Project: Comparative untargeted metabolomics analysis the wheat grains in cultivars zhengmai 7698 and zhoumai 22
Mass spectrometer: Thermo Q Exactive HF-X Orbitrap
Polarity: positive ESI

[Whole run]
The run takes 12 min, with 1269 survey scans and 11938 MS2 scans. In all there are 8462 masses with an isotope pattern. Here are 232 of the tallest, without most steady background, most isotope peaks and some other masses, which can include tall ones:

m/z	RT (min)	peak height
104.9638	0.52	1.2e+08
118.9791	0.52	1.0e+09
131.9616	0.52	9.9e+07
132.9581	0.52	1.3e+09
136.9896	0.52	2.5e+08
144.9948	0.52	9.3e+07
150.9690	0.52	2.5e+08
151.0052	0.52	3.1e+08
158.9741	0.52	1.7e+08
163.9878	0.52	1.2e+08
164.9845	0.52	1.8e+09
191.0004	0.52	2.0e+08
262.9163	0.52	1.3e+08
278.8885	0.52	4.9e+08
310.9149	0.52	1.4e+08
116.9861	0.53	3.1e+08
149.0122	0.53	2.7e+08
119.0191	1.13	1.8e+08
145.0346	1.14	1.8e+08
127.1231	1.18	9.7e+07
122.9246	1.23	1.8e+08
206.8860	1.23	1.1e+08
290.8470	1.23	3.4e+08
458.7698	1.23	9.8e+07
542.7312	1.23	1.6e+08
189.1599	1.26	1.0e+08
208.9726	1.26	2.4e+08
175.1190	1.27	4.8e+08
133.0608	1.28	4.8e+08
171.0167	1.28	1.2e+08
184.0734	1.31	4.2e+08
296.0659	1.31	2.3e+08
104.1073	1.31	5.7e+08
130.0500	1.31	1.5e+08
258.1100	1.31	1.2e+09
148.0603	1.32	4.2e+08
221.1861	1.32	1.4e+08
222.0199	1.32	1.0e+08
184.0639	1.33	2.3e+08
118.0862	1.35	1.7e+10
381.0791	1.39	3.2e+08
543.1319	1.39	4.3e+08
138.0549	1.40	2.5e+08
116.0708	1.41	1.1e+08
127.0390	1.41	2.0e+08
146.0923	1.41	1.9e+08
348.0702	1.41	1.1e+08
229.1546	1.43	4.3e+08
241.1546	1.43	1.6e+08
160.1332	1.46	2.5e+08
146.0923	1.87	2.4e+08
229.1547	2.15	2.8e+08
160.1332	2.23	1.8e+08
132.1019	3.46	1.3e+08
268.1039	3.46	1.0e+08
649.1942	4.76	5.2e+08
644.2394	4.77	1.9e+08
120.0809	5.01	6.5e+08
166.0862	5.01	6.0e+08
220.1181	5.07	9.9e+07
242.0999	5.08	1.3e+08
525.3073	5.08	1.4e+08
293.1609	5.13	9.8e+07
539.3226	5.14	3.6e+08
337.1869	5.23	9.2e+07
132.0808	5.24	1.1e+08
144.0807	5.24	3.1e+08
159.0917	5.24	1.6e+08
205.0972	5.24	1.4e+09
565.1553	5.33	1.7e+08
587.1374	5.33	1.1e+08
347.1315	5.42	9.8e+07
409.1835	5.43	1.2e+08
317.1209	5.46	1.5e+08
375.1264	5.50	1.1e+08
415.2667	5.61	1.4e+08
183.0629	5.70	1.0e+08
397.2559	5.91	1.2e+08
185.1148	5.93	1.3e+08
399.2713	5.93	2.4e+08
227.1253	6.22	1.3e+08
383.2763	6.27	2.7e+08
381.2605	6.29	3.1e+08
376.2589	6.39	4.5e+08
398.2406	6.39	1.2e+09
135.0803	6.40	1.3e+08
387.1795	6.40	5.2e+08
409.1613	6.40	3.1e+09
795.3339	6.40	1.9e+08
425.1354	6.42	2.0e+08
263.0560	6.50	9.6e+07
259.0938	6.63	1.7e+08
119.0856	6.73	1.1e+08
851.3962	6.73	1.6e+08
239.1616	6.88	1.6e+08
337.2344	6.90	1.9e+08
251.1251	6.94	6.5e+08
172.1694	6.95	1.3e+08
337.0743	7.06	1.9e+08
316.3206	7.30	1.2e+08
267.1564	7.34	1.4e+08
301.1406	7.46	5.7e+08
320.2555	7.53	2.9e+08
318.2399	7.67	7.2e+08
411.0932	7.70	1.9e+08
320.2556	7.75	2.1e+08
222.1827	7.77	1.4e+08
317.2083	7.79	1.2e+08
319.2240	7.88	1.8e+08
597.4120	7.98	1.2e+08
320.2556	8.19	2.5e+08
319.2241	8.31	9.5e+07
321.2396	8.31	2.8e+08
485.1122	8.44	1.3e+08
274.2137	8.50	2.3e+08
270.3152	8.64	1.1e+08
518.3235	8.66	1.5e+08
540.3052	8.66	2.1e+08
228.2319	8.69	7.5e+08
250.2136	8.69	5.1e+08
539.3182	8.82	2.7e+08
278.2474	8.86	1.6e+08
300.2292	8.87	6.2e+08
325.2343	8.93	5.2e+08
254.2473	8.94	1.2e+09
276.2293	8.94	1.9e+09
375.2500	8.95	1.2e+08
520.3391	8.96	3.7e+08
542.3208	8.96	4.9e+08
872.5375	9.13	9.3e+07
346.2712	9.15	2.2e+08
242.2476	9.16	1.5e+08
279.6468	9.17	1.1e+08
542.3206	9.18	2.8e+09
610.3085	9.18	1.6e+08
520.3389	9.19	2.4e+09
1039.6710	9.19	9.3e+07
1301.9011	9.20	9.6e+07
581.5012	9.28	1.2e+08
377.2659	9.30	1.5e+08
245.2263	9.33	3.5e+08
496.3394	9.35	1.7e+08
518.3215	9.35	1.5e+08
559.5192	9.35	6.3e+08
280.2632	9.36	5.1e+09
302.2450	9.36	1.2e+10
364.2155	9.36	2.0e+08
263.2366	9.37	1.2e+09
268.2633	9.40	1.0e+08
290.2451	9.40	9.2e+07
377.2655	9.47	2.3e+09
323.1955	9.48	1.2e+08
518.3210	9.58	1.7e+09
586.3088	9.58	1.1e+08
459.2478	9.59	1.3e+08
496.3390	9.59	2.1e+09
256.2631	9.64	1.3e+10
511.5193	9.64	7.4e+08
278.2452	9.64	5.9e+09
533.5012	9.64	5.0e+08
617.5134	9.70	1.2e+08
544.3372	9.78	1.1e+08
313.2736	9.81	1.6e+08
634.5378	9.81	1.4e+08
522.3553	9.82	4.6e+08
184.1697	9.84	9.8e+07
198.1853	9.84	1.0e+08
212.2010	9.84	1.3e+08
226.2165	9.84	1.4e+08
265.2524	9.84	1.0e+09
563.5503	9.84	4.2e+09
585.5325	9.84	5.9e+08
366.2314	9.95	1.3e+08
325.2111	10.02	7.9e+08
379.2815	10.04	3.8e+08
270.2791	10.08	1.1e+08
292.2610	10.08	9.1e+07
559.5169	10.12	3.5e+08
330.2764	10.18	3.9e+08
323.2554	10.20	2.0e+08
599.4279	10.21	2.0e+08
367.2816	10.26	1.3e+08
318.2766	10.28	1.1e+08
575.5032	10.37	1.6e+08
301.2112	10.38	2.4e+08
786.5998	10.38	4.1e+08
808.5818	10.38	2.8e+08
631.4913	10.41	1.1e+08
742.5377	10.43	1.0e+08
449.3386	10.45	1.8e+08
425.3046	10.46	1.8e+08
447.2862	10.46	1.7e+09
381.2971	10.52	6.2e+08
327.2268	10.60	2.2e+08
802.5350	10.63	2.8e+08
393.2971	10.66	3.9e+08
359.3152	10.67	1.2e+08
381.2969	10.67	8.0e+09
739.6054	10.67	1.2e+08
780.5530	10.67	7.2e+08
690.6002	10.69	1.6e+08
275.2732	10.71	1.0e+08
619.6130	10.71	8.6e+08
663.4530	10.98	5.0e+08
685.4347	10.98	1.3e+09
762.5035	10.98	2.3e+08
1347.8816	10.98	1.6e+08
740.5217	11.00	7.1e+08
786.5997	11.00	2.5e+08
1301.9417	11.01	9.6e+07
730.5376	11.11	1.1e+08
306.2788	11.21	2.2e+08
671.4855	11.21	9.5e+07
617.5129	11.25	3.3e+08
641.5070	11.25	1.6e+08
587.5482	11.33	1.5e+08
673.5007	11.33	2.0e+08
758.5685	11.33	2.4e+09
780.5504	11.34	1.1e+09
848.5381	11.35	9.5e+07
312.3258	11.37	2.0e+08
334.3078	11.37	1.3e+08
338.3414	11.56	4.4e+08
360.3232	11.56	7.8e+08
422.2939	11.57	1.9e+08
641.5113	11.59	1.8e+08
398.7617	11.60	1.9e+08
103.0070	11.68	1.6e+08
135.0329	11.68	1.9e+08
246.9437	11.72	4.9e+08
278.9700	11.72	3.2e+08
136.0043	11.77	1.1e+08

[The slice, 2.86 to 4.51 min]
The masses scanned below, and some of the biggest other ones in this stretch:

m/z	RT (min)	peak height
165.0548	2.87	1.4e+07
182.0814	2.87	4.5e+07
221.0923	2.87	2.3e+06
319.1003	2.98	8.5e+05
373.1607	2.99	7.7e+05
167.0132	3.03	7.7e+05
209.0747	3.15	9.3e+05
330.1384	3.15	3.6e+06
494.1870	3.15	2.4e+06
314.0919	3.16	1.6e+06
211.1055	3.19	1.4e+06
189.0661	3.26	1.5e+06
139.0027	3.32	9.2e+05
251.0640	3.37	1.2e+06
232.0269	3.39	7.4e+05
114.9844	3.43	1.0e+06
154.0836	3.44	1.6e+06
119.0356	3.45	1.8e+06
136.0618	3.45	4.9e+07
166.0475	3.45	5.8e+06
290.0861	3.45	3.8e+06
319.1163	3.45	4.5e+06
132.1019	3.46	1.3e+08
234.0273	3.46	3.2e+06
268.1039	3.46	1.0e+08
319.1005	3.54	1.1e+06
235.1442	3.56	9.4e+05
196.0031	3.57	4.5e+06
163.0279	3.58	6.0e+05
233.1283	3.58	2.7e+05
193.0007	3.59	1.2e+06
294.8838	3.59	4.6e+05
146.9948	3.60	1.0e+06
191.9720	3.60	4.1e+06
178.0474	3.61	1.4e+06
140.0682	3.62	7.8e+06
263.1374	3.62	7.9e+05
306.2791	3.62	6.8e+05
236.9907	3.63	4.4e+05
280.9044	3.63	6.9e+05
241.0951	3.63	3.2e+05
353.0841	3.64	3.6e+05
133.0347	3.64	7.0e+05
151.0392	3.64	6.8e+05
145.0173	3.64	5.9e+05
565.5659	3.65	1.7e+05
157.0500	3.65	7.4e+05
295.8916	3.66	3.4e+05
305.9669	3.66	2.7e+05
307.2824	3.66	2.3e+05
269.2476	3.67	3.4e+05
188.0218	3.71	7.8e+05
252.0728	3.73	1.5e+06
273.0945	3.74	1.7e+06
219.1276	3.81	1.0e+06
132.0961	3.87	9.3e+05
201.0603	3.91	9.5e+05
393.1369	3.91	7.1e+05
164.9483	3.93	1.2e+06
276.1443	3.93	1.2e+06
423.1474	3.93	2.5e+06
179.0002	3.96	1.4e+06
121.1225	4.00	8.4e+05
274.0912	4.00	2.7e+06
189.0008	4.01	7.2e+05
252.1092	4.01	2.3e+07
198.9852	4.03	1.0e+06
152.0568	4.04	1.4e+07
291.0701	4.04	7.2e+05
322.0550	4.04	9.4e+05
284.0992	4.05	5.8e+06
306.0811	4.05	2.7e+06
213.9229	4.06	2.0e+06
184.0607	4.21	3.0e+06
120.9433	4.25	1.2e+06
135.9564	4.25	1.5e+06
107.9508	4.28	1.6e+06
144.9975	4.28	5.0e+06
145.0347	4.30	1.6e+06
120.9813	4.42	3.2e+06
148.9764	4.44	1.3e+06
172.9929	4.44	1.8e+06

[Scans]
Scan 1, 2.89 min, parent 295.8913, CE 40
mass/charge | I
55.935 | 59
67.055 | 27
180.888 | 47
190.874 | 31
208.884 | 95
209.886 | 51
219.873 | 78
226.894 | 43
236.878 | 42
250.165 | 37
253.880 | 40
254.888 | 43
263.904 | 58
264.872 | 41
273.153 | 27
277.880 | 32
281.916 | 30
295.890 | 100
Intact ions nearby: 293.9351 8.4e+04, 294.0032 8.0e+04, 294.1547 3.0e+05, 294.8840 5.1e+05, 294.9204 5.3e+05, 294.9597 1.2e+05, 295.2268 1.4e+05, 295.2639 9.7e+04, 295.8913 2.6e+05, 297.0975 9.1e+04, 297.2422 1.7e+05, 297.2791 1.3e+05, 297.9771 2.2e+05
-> Likely inorganic or metal-containing ion.

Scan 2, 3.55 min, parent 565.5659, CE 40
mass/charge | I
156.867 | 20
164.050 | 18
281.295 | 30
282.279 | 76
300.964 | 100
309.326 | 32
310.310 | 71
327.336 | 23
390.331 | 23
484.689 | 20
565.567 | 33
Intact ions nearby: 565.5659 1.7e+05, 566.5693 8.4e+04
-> Tentative composition C36H73N2O2+.
Peaks: m/z 281.295 C18H37N2+ | m/z 282.279 C18H36NO+ | m/z 309.326 C20H41N2+ | m/z 310.310 C20H40NO+ | m/z 565.567 precursor
Possible structures for C36H72N2O2 [M+H]+ (probability): N-[2-(hexadecanoylamino)ethyl]octadecanamide, CCCCCCCCCCCCCCCCCC(=O)NCCNC(=O)CCCCCCCCCCCCCCC: 39% | N-[4-(hexadecanoylamino)butyl]hexadecanamide, CCCCCCCCCCCCCCCC(=O)NCCCCNC(=O)CCCCCCCCCCCCCCC: 3% | not listed: 58%

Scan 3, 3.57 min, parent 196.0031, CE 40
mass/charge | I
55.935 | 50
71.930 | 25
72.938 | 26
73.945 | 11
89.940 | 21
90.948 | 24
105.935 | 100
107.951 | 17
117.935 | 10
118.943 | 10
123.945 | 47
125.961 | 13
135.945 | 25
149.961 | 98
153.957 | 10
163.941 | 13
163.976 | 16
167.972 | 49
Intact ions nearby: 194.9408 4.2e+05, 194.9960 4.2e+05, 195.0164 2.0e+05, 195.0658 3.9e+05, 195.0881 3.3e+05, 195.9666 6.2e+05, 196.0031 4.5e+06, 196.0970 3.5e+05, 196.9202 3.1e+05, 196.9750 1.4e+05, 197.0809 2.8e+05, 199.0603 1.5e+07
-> Likely inorganic or metal-containing ion.

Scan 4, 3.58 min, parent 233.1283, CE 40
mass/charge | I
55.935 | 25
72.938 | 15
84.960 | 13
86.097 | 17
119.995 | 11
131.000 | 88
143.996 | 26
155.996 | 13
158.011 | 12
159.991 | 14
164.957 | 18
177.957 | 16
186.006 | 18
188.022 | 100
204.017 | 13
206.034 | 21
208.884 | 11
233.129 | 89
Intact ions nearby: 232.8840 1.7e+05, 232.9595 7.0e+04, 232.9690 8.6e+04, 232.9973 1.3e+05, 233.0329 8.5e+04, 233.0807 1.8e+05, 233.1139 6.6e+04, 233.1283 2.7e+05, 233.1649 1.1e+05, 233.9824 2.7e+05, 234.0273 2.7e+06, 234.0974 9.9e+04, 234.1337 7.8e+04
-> Low-mass fragments fit 86.097 C5H12N+. Often a marker: 86.097 (leucine or isoleucine immonium); isomers are possible. The spectrum may be mixed.

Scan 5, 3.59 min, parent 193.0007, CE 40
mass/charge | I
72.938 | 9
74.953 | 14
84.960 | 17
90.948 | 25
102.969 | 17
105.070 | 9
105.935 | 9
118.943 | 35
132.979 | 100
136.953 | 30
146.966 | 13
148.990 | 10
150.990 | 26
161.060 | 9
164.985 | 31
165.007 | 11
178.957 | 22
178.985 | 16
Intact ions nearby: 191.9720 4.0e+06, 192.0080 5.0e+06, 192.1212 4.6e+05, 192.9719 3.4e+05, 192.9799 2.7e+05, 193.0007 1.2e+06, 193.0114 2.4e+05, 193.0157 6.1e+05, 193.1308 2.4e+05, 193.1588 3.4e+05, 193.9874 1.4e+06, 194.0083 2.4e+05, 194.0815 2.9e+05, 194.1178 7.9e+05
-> Likely inorganic or metal-containing ion. The spectrum may be mixed.

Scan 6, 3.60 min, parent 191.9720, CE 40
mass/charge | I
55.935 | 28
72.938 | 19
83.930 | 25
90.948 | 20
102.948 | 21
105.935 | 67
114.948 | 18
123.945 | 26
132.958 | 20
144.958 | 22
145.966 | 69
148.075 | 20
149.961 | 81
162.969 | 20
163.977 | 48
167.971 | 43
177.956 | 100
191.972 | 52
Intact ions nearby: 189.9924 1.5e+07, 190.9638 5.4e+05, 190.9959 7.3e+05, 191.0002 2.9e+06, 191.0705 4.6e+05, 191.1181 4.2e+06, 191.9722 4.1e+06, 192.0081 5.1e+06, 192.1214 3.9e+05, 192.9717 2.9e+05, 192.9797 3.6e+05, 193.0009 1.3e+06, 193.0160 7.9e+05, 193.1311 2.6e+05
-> Likely inorganic or metal-containing ion. The spectrum may be mixed.

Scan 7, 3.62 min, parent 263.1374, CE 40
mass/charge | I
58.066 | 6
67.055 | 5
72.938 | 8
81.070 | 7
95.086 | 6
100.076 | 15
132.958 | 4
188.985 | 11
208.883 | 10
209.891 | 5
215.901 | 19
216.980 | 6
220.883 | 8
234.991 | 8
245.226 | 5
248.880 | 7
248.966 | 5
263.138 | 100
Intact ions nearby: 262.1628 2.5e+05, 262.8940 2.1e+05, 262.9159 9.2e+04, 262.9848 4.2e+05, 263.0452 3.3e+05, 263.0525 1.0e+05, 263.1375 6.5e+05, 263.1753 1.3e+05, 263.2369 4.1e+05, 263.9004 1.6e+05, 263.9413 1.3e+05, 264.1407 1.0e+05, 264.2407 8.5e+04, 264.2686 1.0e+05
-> Tentative composition C12H20N2NaO3+. This ion alone may not settle the call. The spectrum may be mixed.

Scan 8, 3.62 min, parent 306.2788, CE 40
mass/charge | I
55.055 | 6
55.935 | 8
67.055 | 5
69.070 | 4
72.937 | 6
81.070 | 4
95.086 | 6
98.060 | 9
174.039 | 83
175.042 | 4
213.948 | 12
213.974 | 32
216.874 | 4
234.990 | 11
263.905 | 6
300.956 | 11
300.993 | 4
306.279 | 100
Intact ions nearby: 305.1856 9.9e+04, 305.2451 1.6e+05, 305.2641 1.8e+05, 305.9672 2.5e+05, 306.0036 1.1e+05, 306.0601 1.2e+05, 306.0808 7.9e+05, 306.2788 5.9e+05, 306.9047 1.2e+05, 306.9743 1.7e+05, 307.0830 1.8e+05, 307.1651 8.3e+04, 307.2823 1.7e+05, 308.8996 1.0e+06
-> Tentative composition C20H36NO+. The call may need more than this one scan. Some main peaks are unassigned, so the spectrum may be mixed. The spectrum may be mixed.

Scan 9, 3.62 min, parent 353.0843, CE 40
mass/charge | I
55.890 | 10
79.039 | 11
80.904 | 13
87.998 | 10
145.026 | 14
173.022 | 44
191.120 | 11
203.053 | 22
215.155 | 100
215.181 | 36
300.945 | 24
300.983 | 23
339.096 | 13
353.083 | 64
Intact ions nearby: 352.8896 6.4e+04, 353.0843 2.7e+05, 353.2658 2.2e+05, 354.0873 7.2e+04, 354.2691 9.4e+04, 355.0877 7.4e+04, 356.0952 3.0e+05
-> Neutral losses: C6H12O6 to 173.022. Low-mass fragments fit 79.039 C2H7O3+. The spectrum may be mixed.

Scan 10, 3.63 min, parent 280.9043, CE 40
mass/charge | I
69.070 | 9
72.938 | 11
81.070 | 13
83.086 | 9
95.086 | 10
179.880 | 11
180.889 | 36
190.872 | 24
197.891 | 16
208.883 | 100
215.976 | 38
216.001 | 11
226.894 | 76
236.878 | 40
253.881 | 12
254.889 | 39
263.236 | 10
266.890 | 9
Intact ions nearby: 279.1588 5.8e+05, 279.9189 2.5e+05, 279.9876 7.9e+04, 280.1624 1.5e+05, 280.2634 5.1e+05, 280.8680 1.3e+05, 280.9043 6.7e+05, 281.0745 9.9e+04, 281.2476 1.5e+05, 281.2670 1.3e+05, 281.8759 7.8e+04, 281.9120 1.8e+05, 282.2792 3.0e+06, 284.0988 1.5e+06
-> Likely inorganic or metal-containing ion. The spectrum may be mixed.

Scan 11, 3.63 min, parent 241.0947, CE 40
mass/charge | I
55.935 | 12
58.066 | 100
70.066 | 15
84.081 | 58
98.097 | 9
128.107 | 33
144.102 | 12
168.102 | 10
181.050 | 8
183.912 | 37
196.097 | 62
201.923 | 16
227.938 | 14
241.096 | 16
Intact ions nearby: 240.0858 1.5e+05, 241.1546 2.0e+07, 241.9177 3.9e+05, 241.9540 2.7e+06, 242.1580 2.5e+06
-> Formula candidates: C12H14N2NaO2+ 0.17. Low-mass fragments fit 98.097 C6H12N+, 84.081 C5H10N+, 70.066 C4H8N+, 58.066 C3H8N+. Often a marker: 84.081 (lysine or pipecolate immonium), 70.066 (proline immonium); isomers are possible. The spectrum may be mixed.

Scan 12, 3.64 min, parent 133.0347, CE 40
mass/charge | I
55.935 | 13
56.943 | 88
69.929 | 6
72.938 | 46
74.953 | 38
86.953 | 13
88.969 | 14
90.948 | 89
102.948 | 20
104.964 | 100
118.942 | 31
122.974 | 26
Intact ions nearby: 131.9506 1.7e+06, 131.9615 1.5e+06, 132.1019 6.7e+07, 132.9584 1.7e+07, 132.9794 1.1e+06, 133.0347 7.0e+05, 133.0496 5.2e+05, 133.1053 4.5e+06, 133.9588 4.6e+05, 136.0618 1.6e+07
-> Likely inorganic or metal-containing ion. The spectrum may be mixed.

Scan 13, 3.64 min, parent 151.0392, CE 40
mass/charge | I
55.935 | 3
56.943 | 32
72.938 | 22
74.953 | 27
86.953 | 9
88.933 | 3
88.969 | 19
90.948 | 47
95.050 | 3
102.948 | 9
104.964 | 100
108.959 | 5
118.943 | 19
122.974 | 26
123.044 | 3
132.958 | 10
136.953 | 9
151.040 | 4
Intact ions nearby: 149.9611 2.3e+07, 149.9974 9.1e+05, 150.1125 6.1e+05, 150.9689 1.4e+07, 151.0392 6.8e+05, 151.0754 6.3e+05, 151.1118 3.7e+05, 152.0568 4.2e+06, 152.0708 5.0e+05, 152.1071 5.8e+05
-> Likely inorganic or metal-containing ion. The spectrum may be mixed.

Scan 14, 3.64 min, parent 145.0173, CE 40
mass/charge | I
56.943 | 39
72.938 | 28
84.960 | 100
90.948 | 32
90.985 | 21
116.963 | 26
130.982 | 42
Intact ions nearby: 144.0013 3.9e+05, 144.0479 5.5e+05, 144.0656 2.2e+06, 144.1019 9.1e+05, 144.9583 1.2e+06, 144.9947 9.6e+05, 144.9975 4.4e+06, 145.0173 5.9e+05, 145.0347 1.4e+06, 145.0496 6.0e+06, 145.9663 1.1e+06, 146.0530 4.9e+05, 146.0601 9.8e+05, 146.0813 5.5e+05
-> Likely inorganic or metal-containing ion. The spectrum may be mixed.

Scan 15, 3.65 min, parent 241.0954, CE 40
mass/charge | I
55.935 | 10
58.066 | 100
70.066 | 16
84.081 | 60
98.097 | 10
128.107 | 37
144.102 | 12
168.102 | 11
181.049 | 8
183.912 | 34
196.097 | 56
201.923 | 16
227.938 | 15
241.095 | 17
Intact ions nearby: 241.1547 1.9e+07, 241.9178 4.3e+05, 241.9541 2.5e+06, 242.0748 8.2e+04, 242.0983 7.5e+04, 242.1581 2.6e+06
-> Low-mass fragments fit 98.097 C6H12N+, 84.081 C5H10N+, 70.066 C4H8N+, 58.066 C3H8N+. Often a marker: 84.081 (lysine or pipecolate immonium), 70.066 (proline immonium); isomers are possible. The spectrum may be mixed.

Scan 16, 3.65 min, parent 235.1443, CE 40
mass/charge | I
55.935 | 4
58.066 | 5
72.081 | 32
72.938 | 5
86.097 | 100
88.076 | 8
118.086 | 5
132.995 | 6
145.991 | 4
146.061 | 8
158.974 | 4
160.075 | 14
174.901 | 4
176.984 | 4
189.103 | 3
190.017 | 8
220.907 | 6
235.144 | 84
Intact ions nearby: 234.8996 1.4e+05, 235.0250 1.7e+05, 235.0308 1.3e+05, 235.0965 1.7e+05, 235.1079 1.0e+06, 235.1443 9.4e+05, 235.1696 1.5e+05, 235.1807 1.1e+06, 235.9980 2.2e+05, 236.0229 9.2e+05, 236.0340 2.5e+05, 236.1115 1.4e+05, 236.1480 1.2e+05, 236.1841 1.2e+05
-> Tentatively CC(O)CNCCc1c[nH]c2ccc(O)cc12 or a related isomer (C13H18N2O2, [M+H]+). The call may need more than this one scan. The spectrum may be mixed.
Peaks: m/z 58.066 C3H8N+ | m/z 72.081 C4H10N+ | m/z 86.097 C5H12N+ | m/z 88.076 C4H10NO+ | m/z 118.086 C5H12NO2+ | m/z 146.061 C9H8NO+ loss of C4H11NO | m/z 160.075 C10H10NO+ loss of C3H9NO | m/z 235.144 precursor
Possible structures for C13H18N2O2 [M+H]+ (probability): CC(O)CNCCc1c[nH]c2ccc(O)cc12: 38% | CC(CO)NCCc1c[nH]c2ccc(O)cc12: 3% | not listed: 59%

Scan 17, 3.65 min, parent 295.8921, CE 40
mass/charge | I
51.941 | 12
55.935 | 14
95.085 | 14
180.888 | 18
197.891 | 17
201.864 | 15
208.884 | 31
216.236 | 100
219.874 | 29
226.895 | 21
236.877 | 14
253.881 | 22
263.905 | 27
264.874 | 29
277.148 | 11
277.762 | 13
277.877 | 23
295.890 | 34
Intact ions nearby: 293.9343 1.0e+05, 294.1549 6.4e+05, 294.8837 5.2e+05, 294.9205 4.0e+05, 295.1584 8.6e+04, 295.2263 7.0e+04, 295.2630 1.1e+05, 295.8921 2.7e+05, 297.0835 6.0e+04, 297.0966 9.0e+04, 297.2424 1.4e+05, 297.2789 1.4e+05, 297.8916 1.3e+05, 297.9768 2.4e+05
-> Likely inorganic or metal-containing ion. The spectrum may be mixed.

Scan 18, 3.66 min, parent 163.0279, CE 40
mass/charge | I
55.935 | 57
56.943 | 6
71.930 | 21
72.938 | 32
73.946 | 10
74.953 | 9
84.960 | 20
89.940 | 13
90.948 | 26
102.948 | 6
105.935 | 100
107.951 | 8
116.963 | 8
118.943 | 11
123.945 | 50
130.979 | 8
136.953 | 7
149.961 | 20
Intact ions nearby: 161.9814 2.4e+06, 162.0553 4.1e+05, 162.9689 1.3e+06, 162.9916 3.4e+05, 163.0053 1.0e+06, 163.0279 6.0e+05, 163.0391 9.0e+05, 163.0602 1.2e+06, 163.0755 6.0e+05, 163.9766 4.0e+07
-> Likely inorganic or metal-containing ion. The spectrum may be mixed.

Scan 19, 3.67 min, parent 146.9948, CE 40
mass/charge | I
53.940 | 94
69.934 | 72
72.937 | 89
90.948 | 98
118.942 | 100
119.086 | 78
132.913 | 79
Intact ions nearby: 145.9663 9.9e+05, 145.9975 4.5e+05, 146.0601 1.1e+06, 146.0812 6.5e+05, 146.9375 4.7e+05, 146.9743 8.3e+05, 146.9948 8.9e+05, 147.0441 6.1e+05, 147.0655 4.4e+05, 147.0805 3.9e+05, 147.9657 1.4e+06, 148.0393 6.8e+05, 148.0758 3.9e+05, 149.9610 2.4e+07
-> Likely inorganic or metal-containing ion. The spectrum may be mixed.

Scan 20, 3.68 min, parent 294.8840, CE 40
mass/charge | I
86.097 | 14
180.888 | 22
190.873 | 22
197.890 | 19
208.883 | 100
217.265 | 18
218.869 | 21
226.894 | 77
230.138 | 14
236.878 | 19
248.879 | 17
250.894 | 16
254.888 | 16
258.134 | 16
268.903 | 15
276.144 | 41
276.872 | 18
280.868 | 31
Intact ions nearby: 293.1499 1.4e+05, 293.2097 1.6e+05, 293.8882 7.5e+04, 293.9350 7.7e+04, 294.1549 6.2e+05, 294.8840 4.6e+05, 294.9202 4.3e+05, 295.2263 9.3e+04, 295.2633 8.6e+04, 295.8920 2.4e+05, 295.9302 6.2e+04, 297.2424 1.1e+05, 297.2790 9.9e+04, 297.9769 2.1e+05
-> Likely inorganic or metal-containing ion. The spectrum may be mixed.

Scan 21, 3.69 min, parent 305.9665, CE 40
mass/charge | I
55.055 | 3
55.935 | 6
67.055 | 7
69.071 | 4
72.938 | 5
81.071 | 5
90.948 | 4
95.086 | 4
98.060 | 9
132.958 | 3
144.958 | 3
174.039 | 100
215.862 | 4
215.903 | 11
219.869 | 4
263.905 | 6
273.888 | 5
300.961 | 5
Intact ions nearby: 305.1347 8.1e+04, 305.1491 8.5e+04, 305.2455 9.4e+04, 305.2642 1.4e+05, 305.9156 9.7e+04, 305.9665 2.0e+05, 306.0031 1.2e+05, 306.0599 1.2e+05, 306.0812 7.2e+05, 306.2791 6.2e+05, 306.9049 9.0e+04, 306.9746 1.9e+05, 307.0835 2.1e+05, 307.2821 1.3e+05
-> Low-mass fragments fit 98.060 C5H8NO+, 67.055 C5H7+. The spectrum may be mixed.

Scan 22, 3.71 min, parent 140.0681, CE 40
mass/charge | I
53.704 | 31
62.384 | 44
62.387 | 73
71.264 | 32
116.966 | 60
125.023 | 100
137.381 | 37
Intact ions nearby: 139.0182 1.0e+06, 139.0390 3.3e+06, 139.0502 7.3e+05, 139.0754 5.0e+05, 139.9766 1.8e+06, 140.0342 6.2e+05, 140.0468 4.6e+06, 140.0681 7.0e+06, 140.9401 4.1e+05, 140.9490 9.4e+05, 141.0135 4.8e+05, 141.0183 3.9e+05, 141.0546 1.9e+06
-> Tentative composition C5H11NNaO2+. May be an in-source fragment. Some main peaks are unassigned, so the spectrum may be mixed. The spectrum may be mixed.

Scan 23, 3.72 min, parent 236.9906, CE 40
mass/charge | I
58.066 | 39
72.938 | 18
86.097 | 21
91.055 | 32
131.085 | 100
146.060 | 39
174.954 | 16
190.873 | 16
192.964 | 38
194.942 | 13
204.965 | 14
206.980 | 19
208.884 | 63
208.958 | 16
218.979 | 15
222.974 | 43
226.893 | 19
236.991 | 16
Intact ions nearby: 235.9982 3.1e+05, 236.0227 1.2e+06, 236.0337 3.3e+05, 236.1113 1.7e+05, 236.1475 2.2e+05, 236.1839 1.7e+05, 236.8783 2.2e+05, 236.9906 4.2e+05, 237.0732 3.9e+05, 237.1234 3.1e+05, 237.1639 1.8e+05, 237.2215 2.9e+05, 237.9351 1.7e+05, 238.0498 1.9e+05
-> Not annotated. The spectrum may be mixed.

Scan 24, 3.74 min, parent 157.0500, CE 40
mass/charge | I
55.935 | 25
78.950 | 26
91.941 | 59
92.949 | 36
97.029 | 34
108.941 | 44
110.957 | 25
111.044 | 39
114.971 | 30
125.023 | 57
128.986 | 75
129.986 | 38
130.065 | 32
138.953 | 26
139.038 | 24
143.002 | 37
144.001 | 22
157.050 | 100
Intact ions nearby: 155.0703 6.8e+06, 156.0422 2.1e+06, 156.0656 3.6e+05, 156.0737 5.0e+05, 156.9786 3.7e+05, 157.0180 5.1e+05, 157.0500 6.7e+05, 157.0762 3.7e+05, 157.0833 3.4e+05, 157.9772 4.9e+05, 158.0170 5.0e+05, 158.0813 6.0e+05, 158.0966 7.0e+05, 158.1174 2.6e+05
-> Tentative composition C7H9O4+. A better scan would help confirm this. Some main peaks are unassigned, so the spectrum may be mixed. The spectrum may be mixed.

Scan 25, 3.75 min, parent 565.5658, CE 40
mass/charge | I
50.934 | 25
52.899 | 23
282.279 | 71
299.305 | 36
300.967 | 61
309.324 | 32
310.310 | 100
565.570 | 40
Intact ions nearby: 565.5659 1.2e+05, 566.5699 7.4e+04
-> Ion formula C36H73N2O2+; adduct and structure open. A better scan would help confirm this.

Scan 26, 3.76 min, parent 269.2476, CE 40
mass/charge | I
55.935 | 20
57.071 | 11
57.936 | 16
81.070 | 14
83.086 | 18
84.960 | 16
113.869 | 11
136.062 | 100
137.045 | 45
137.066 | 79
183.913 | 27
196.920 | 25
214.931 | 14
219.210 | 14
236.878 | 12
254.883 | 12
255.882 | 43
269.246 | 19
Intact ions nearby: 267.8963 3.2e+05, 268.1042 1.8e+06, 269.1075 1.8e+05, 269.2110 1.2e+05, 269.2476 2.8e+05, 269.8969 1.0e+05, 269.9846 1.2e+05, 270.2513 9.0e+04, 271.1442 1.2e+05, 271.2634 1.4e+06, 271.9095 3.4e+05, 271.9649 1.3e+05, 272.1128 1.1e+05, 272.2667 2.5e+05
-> Low-mass fragments fit 83.086 C6H11+, 81.070 C6H9+, 57.071 C4H9+. The spectrum may be mixed.

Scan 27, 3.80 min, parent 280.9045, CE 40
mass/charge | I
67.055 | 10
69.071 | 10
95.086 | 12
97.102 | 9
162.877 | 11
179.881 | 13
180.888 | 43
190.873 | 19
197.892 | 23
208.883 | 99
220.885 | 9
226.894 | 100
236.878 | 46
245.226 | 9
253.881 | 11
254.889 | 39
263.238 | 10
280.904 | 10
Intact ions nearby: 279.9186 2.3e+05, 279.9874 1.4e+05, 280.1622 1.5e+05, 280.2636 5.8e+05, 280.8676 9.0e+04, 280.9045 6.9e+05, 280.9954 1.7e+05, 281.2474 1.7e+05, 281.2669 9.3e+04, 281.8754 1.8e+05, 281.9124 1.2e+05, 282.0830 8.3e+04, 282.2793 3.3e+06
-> Likely inorganic or metal-containing ion. The spectrum may be mixed.

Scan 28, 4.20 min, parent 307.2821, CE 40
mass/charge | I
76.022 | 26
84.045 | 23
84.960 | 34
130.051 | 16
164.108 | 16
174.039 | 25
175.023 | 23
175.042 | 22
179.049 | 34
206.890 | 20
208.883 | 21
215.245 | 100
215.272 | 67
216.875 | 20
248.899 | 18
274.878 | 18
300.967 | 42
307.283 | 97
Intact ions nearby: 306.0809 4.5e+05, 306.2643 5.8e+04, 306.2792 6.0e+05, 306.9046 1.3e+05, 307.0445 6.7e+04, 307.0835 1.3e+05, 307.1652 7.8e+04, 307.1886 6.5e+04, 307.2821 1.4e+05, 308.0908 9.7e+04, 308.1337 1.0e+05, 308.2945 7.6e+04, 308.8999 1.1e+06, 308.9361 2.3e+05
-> Tentative composition C20H36NO+. What was isolated is the M+1 isotope of that ion. The spectrum may be mixed.

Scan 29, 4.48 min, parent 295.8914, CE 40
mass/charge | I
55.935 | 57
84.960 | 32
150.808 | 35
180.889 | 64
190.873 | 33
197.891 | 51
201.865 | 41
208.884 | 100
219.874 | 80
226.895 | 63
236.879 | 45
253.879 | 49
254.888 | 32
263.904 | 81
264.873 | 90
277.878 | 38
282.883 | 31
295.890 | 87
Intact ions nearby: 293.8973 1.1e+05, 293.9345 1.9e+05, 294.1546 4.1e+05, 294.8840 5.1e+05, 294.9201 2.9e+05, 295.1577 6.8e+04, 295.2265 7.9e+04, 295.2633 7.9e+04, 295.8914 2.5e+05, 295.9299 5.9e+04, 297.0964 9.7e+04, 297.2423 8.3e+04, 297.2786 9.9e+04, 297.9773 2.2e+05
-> Likely inorganic or metal-containing ion. The spectrum may be mixed.

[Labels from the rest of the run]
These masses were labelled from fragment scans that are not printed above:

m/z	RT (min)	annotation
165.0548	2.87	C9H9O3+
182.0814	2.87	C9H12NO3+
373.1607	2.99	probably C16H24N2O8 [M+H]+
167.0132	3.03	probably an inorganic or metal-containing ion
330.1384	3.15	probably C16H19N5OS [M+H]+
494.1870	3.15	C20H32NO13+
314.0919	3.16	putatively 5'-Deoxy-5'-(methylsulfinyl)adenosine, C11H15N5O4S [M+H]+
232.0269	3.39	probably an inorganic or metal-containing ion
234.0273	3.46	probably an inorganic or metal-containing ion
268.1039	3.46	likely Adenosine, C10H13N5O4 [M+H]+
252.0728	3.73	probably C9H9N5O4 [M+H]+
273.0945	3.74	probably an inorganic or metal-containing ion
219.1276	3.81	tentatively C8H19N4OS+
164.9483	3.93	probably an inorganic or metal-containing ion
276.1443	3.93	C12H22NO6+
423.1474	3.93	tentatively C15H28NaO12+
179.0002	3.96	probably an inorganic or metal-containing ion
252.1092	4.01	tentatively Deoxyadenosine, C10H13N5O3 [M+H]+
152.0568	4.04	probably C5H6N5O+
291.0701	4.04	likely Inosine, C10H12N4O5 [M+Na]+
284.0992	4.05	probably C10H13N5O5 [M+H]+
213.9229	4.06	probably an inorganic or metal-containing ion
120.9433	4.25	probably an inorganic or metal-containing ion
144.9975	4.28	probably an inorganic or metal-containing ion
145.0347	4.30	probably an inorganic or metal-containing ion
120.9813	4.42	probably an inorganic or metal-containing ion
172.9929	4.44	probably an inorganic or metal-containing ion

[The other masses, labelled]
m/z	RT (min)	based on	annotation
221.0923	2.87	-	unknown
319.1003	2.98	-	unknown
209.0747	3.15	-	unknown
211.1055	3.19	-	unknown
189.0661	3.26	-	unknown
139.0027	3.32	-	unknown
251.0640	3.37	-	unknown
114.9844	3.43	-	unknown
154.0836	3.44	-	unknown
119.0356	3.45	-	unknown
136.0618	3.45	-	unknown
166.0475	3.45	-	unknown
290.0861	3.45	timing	probably [M+Na]+ of the molecule that gives 268.1039 (likely Adenosine)
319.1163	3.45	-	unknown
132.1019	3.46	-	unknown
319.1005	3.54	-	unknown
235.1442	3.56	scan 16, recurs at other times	tentatively CC(O)CNCCc1c[nH]c2ccc(O)cc12 or an isomer, C13H18N2O2 [M+H]+ (the spectrum may be mixed) (perhaps background, or a peak's tail)
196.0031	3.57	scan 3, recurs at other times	probably an inorganic or metal-containing ion (perhaps background, or a peak's tail)
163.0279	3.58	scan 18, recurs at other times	probably an inorganic or metal-containing ion (perhaps background, or a peak's tail)
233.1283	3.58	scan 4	unknown
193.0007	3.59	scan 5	probably an inorganic or metal-containing ion
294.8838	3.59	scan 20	probably an inorganic or metal-containing ion
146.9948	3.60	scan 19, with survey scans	probably an isotope peak of 144.9975
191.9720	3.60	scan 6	probably an inorganic or metal-containing ion
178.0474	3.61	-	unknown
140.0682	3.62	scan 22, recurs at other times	tentatively C5H11NNaO2+ (the spectrum may be mixed) (perhaps background, or a peak's tail)
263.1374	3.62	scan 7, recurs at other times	tentatively C12H20N2NaO3+ (the spectrum may be mixed) (perhaps background, or a peak's tail)
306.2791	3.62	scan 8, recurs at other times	tentatively C20H36NO+ (the spectrum may be mixed) (perhaps background, or a peak's tail)
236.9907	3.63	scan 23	unknown
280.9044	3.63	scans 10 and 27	probably an inorganic or metal-containing ion
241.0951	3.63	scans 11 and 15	unknown
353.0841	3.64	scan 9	unknown
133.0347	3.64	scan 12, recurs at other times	probably an inorganic or metal-containing ion (perhaps background, or a peak's tail)
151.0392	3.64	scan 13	probably an inorganic or metal-containing ion
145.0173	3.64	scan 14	probably an inorganic or metal-containing ion
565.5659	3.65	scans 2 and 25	tentatively C36H73N2O2+
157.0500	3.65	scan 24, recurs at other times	tentatively C7H9O4+ (the spectrum may be mixed) (perhaps background, or a peak's tail)
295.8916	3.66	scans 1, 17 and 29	probably an inorganic or metal-containing ion
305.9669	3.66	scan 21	unknown
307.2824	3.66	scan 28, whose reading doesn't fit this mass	unknown
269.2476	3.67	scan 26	unknown
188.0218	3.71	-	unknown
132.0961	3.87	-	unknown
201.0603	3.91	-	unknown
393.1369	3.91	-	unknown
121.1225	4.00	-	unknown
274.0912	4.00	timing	probably [M+Na]+ of the molecule that gives 252.1092 (tentatively Deoxyadenosine)
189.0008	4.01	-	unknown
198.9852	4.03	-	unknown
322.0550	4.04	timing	probably [M+K]+ of the molecule that gives 284.0992 (C10H13N5O5)
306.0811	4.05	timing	probably [M+Na]+ of the molecule that gives 284.0992 (C10H13N5O5)
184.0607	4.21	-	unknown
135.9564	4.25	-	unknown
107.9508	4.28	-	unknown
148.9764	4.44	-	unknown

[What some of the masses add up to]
- At 3.46 min, 2 masses probably come from one molecule, likely Adenosine (C10H13N5O4): 268.1039 [M+H]+ and 290.0861 [M+Na]+.
- At 4.01 min, 2 masses probably come from one molecule, tentatively Deoxyadenosine (C10H13N5O3): 252.1092 [M+H]+ and 274.0912 [M+Na]+.
- At 4.05 min, 3 masses probably come from one molecule, C10H13N5O5: 284.0992 [M+H]+, 306.0811 [M+Na]+ and 322.0550 [M+K]+.